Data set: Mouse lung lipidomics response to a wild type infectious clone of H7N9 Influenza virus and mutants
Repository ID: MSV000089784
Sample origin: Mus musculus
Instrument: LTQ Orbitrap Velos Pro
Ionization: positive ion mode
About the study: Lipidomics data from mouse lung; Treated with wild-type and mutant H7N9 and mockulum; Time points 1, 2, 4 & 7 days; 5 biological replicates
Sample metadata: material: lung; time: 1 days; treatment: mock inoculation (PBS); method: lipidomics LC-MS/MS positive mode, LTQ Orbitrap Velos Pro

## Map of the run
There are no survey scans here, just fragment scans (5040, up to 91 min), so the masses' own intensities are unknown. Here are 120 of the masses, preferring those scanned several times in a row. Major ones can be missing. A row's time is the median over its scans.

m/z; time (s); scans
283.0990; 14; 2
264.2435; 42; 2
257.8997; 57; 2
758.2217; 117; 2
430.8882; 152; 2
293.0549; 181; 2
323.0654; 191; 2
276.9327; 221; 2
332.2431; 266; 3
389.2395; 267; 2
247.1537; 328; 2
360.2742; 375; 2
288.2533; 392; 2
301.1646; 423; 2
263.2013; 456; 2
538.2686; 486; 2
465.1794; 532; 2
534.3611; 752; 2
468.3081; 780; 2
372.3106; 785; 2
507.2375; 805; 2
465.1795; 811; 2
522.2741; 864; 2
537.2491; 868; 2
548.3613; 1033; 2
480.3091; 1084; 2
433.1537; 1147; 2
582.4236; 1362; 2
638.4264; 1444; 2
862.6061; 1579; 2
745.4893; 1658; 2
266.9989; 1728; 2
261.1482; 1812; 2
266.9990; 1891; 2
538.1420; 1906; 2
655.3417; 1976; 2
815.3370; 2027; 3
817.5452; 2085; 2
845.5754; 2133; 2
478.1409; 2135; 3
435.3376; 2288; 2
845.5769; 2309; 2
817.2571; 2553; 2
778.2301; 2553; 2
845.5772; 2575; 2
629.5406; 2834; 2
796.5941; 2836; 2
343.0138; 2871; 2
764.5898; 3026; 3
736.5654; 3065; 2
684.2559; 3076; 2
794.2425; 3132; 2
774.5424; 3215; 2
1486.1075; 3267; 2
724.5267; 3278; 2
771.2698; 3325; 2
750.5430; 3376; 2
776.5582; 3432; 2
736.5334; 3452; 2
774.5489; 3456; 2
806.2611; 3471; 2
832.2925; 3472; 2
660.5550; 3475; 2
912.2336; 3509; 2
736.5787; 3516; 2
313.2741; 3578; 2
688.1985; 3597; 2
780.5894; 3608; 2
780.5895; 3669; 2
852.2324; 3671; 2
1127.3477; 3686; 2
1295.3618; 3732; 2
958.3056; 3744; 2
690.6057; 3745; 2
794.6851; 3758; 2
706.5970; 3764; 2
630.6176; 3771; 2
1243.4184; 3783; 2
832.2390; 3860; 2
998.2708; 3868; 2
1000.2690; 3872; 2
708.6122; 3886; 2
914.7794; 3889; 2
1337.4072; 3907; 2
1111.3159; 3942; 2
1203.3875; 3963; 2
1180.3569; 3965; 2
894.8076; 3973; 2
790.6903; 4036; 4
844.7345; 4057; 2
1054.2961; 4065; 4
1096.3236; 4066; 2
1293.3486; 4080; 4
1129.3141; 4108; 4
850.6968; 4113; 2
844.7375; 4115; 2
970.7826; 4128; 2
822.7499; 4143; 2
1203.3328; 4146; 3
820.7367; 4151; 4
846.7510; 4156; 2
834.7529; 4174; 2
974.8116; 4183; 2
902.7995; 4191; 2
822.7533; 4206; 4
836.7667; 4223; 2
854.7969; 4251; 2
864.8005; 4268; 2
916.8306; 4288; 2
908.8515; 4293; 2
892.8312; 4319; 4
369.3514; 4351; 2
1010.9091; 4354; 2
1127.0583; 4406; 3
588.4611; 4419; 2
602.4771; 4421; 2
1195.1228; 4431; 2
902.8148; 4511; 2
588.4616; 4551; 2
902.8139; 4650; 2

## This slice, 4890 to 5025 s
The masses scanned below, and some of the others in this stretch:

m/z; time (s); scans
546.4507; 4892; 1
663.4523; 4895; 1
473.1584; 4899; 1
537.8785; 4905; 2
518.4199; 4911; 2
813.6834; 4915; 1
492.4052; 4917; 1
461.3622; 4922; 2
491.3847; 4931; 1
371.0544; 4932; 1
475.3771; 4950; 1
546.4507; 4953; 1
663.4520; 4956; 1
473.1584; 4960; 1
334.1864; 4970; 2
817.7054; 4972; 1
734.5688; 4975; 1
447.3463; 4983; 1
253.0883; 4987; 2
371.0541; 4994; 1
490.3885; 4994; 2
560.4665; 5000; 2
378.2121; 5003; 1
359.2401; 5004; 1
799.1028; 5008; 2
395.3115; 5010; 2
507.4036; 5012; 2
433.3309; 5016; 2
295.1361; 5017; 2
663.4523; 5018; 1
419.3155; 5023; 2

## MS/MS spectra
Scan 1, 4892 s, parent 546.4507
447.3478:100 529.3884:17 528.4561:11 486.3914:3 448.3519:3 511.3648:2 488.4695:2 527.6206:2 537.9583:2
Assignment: Tentative composition C34H60NO4+. This scan alone may not settle the call.
Fragment ions:
- 447.3478: C28H47O4+ loss of C6H13N

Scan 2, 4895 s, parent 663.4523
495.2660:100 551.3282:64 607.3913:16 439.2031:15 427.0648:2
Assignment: Level 2: Tris(2,4-di-tert-butylphenyl)phosphate | C42H63O4P | [M+H]+ | CC(C)(C)c1ccc(OP(=O)(Oc2ccc(C(C)(C)C)cc2C(C)(C)C)Oc2ccc(C(C)(C)C)cc2C(C)(C)C)c(C(C)(C)C)c1. Compound class: Organic acids and derivatives / Organic phosphoric acids and derivatives.
Fragment ions:
- 607.3913: C38H56O4P+ loss of C4H8
- 551.3282: C34H48O4P+ loss of C8H16
- 495.2660: C30H40O4P+ loss of C12H24
- 439.2031: C26H32O4P+

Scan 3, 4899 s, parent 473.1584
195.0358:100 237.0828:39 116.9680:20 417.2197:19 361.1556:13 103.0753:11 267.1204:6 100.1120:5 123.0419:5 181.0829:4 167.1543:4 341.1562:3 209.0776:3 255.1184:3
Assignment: Small ions: 103.0753 C5H11O2+, 100.1120 C6H14N+. Formula: undetermined. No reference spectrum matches.

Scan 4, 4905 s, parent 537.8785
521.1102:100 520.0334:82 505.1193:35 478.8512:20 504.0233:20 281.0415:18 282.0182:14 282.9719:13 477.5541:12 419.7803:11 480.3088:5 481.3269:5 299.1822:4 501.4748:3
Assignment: Likely inorganic or metal-containing ion. This scan alone may not settle the call.

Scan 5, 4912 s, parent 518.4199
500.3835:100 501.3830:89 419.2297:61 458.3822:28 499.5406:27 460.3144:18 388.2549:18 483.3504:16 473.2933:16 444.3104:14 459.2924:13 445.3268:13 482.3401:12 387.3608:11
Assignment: Tentative composition C32H56NO4+.

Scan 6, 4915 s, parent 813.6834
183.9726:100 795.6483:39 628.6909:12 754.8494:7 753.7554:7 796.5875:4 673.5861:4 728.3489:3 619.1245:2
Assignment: Tentative composition C47H94N2O6P+. This scan alone may not settle the call. Some main peaks are unassigned, so the spectrum may be mixed.

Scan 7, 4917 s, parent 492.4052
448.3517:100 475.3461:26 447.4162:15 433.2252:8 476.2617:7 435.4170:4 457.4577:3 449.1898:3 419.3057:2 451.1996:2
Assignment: Tentative composition C30H54NO4+. This scan alone may not settle the call.

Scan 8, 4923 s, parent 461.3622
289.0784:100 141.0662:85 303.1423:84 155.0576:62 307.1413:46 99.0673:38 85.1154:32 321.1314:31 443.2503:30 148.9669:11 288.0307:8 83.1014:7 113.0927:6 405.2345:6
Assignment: The ion is C29H49O4+. This scan alone may not settle the call. Some main peaks are unassigned, so the spectrum may be mixed.

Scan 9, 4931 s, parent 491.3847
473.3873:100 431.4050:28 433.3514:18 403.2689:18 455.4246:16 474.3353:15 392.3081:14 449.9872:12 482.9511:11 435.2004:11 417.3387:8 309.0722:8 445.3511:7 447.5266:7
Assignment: Tentative composition C29H51N2O4+. This scan alone may not settle the call. Some main peaks are unassigned, so the spectrum may be mixed.

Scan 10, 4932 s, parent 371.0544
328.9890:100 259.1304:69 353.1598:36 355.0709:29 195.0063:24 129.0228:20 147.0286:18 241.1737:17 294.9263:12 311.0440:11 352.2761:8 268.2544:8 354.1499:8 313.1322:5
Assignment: Likely metal adduct ion. This scan alone may not settle the call.

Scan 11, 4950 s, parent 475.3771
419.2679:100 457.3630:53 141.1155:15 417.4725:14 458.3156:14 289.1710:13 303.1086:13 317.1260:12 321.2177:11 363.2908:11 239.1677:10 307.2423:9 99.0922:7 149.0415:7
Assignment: Tentative composition C30H51O4+. Some main peaks are unassigned, so the spectrum may be mixed.

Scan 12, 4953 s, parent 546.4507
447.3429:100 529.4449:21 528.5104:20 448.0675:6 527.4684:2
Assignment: Tentative composition C34H60NO4+. This scan alone may not settle the call.

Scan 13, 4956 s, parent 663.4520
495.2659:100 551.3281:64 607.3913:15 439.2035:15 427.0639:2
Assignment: [M+H]+ of C42H63O4P, probably Tris(2,4-di-tert-butylphenyl)phosphate, CC(C)(C)c1ccc(OP(=O)(Oc2ccc(C(C)(C)C)cc2C(C)(C)C)Oc2ccc(C(C)(C)C)cc2C(C)(C)C)c(C(C)(C)C)c1. Likely class: Organic phosphoric acids and derivatives.
Ranked candidates for C42H63O4P [M+H]+:
- Tris(2,4-di-tert-butylphenyl)phosphate, CC(C)(C)c1ccc(OP(=O)(Oc2ccc(C(C)(C)C)cc2C(C)(C)C)Oc2ccc(C(C)(C)C)cc2C(C)(C)C)c(C(C)(C)C)c1 0.80
- tris(3,5-ditert-butylphenyl) phosphate, CC(C)(C)c1cc(OP(=O)(Oc2cc(C(C)(C)C)cc(C(C)(C)C)c2)Oc2cc(C(C)(C)C)cc(C(C)(C)C)c2)cc(C(C)(C)C)c1 0.04
- not listed 0.16
Fragment ions:
- 607.3913: C38H56O4P+ loss of C4H8
- 551.3281: C34H48O4P+ loss of C8H16
- 495.2659: C30H40O4P+ loss of C12H24
- 439.2035: C26H32O4P+

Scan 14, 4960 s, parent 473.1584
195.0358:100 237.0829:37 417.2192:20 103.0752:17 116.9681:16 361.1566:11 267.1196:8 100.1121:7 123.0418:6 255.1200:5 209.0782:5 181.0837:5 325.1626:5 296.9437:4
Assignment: Small ions: 103.0752 C5H11O2+, 100.1121 C6H14N+. Formula: undetermined. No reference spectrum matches.

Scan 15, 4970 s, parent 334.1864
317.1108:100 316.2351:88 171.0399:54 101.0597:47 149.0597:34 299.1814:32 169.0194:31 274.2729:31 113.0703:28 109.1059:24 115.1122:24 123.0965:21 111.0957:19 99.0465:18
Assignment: Small ions: 115.1122 C7H15O+, 113.0703 C5H9N2O+, 101.0597 C5H9O2+. Formula: undetermined. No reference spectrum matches.

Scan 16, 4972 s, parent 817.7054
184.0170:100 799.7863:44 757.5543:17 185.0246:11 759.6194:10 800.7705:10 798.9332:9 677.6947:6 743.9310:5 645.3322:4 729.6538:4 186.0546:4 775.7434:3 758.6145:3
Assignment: Tentative composition C47H96N2O6P+. The selected precursor is its M+2 isotope peak.

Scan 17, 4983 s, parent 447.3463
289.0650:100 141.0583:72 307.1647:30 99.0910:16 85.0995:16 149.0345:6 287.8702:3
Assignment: Tentative composition C28H47O4+. This scan alone may not settle the call. Some main peaks are unassigned, so the spectrum may be mixed.

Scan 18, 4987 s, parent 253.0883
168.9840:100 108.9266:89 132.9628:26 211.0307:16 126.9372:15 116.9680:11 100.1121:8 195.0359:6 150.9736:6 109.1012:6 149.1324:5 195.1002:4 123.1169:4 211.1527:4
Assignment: Small ions: 109.1012 C8H13+. Formula: undetermined. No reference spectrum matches.

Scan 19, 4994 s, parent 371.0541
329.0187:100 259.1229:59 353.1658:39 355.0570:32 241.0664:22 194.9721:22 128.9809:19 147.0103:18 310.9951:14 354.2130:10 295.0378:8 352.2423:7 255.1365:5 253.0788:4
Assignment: Likely metal adduct ion. This scan alone may not settle the call.

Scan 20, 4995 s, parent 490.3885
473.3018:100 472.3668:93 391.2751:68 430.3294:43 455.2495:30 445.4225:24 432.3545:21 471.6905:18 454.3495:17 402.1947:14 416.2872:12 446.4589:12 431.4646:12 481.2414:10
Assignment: Tentative composition C30H52NO4+.

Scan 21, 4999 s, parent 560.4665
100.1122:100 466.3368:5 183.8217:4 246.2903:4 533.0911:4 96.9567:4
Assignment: Tentative composition C35H62NO4+.
Fragment ions:
- 100.1122: C6H14N+

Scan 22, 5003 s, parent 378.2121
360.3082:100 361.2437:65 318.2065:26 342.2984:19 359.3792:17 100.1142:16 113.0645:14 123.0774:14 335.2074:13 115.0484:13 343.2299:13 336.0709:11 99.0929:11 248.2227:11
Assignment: Precursor loses HNCO to 335.2074. Formula: undetermined. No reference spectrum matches.

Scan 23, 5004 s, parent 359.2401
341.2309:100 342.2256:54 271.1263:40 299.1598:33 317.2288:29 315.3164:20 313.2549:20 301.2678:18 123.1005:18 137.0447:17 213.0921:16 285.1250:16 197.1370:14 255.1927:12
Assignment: Precursor loses H2O to 341.2309. Formula: undetermined. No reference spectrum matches.

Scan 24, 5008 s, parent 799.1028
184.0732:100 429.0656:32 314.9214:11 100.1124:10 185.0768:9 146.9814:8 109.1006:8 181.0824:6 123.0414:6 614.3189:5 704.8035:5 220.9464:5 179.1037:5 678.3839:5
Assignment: Small ions: 109.1006 C8H13+, 100.1124 C6H14N+. Formula: undetermined. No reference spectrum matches.

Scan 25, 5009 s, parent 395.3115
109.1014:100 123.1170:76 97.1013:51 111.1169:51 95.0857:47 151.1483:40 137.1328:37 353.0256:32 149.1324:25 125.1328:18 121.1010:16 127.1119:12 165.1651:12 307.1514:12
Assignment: Small ions: 151.1483 C11H19+, 149.1324 C11H17+, 137.1328 C10H17+, 127.1119 C8H15O+, 125.1328 C9H17+, 123.1170 C9H15+, 121.1010 C9H13+, 111.1169 C8H15+, 109.1014 C8H13+, 97.1013 C7H13+, 95.0857 C7H11+. Formula: undetermined. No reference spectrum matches.

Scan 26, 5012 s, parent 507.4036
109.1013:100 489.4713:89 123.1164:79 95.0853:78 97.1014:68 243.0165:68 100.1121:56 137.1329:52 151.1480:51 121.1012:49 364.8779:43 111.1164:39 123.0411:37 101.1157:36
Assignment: Small ions: 151.1480 C11H19+, 137.1329 C10H17+, 123.1164 C9H15+, 121.1012 C9H13+, 111.1164 C8H15+, 109.1013 C8H13+, 100.1121 C6H14N+, 97.1014 C7H13+, 95.0853 C7H11+. Formula: undetermined. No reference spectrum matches.

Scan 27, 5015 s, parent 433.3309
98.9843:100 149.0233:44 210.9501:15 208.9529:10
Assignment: Tentative composition C27H45O4+. Some main peaks are unassigned, so the spectrum may be mixed.

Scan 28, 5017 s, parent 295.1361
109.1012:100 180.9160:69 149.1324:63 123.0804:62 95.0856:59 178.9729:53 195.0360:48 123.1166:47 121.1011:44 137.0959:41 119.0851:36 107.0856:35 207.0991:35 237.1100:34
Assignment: Small ions: 149.1324 C11H17+, 137.0959 C9H13O+, 123.1166 C9H15+, 123.0804 C8H11O+, 121.1011 C9H13+, 119.0851 C9H11+, 109.1012 C8H13+, 107.0856 C8H11+, 95.0856 C7H11+. Formula: undetermined. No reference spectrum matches.

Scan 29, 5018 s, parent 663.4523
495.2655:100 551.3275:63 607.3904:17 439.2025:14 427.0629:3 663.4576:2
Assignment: [M+H]+ of C42H63O4P, probably Tris(2,4-di-tert-butylphenyl)phosphate, CC(C)(C)c1ccc(OP(=O)(Oc2ccc(C(C)(C)C)cc2C(C)(C)C)Oc2ccc(C(C)(C)C)cc2C(C)(C)C)c(C(C)(C)C)c1. Likely class: Organic phosphoric acids and derivatives.
Ranked candidates for C42H63O4P [M+H]+:
- Tris(2,4-di-tert-butylphenyl)phosphate, CC(C)(C)c1ccc(OP(=O)(Oc2ccc(C(C)(C)C)cc2C(C)(C)C)Oc2ccc(C(C)(C)C)cc2C(C)(C)C)c(C(C)(C)C)c1 0.80
- tris(3,5-ditert-butylphenyl) phosphate, CC(C)(C)c1cc(OP(=O)(Oc2cc(C(C)(C)C)cc(C(C)(C)C)c2)Oc2cc(C(C)(C)C)cc(C(C)(C)C)c2)cc(C(C)(C)C)c1 0.04
- not listed 0.16
Fragment ions:
- 663.4576: precursor
- 607.3904: C38H56O4P+ loss of C4H8
- 551.3275: C34H48O4P+ loss of C8H16
- 495.2655: C30H40O4P+ loss of C12H24
- 439.2025: C26H32O4P+

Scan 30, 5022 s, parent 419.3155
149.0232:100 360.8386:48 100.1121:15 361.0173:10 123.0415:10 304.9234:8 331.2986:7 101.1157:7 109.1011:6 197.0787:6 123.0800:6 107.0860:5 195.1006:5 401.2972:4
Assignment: Tentatively Diisononyl phthalate, CC(C)CCCCCCOC(=O)c1ccccc1C(=O)OCCCCCCC(C)C or a related isomer (C26H42O4, [M+H]+).
Ranked candidates for C26H42O4 [M+H]+:
- Diisononyl phthalate, CC(C)CCCCCCOC(=O)c1ccccc1C(=O)OCCCCCCC(C)C 0.50
- not listed 0.50
Fragment ions:
- 331.2986: C23H39O+ loss of C3H4O3
- 195.1006: C11H15O3+
- 149.0232: C8H5O3+
- 123.0800: C8H11O+
- 109.1011: C8H13+
- 107.0860: C8H11+

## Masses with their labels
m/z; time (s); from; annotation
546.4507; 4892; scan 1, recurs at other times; tentatively C34H60NO4+ (perhaps background, or a peak's tail)
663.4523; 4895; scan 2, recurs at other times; putatively Tris(2,4-di-tert-butylphenyl)phosphate, C42H63O4P [M+H]+, usually a lab contaminant (perhaps background, or a peak's tail)
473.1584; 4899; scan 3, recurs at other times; unknown (perhaps background, or a peak's tail)
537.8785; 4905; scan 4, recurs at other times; probably an inorganic or metal-containing ion (perhaps background, or a peak's tail)
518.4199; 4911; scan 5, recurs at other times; tentatively C32H56NO4+ (perhaps background, or a peak's tail)
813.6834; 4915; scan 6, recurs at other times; tentatively C47H94N2O6P+ (the spectrum may be mixed) (perhaps background, or a peak's tail)
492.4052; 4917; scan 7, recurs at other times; tentatively C30H54NO4+ (perhaps background, or a peak's tail)
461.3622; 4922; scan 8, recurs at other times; probably C29H49O4+ (the spectrum may be mixed) (perhaps background, or a peak's tail)
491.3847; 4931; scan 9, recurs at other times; tentatively C29H51N2O4+ (the spectrum may be mixed) (perhaps background, or a peak's tail)
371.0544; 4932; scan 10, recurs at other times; probably a metal adduct ion (perhaps background, or a peak's tail)
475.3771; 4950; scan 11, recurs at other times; tentatively C30H51O4+ (the spectrum may be mixed) (perhaps background, or a peak's tail)
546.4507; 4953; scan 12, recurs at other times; tentatively C34H60NO4+ (perhaps background, or a peak's tail)
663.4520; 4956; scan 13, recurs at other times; likely Tris(2,4-di-tert-butylphenyl)phosphate, C42H63O4P [M+H]+, usually a lab contaminant (perhaps background, or a peak's tail)
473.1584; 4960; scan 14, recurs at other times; unknown (perhaps background, or a peak's tail)
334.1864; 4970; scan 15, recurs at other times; unknown (perhaps background, or a peak's tail)
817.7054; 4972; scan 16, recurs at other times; perhaps an isotope peak of C47H96N2O6P+ (perhaps background, or a peak's tail)
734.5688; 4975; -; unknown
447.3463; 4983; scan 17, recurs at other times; tentatively C28H47O4+ (the spectrum may be mixed) (perhaps background, or a peak's tail)
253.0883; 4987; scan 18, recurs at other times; unknown (perhaps background, or a peak's tail)
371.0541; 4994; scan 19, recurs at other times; probably a metal adduct ion (perhaps background, or a peak's tail)
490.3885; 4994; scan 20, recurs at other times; tentatively C30H52NO4+ (perhaps background, or a peak's tail)
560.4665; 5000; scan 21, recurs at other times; tentatively C35H62NO4+ (perhaps background, or a peak's tail)
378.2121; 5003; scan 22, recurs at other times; unknown (perhaps background, or a peak's tail)
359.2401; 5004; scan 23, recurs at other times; unknown (perhaps background, or a peak's tail)
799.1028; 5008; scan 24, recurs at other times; unknown (perhaps background, or a peak's tail)
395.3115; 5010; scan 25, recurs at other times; unknown (perhaps background, or a peak's tail)
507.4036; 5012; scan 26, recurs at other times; unknown (perhaps background, or a peak's tail)
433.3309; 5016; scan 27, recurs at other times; tentatively C27H45O4+ (the spectrum may be mixed) (perhaps background, or a peak's tail)
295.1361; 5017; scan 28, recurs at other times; unknown (perhaps background, or a peak's tail)
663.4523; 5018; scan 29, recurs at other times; likely Tris(2,4-di-tert-butylphenyl)phosphate, C42H63O4P [M+H]+, usually a lab contaminant (perhaps background, or a peak's tail)
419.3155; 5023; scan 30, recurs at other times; tentatively Diisononyl phthalate or an isomer, C26H42O4 [M+H]+, usually a lab contaminant (perhaps background, or a peak's tail)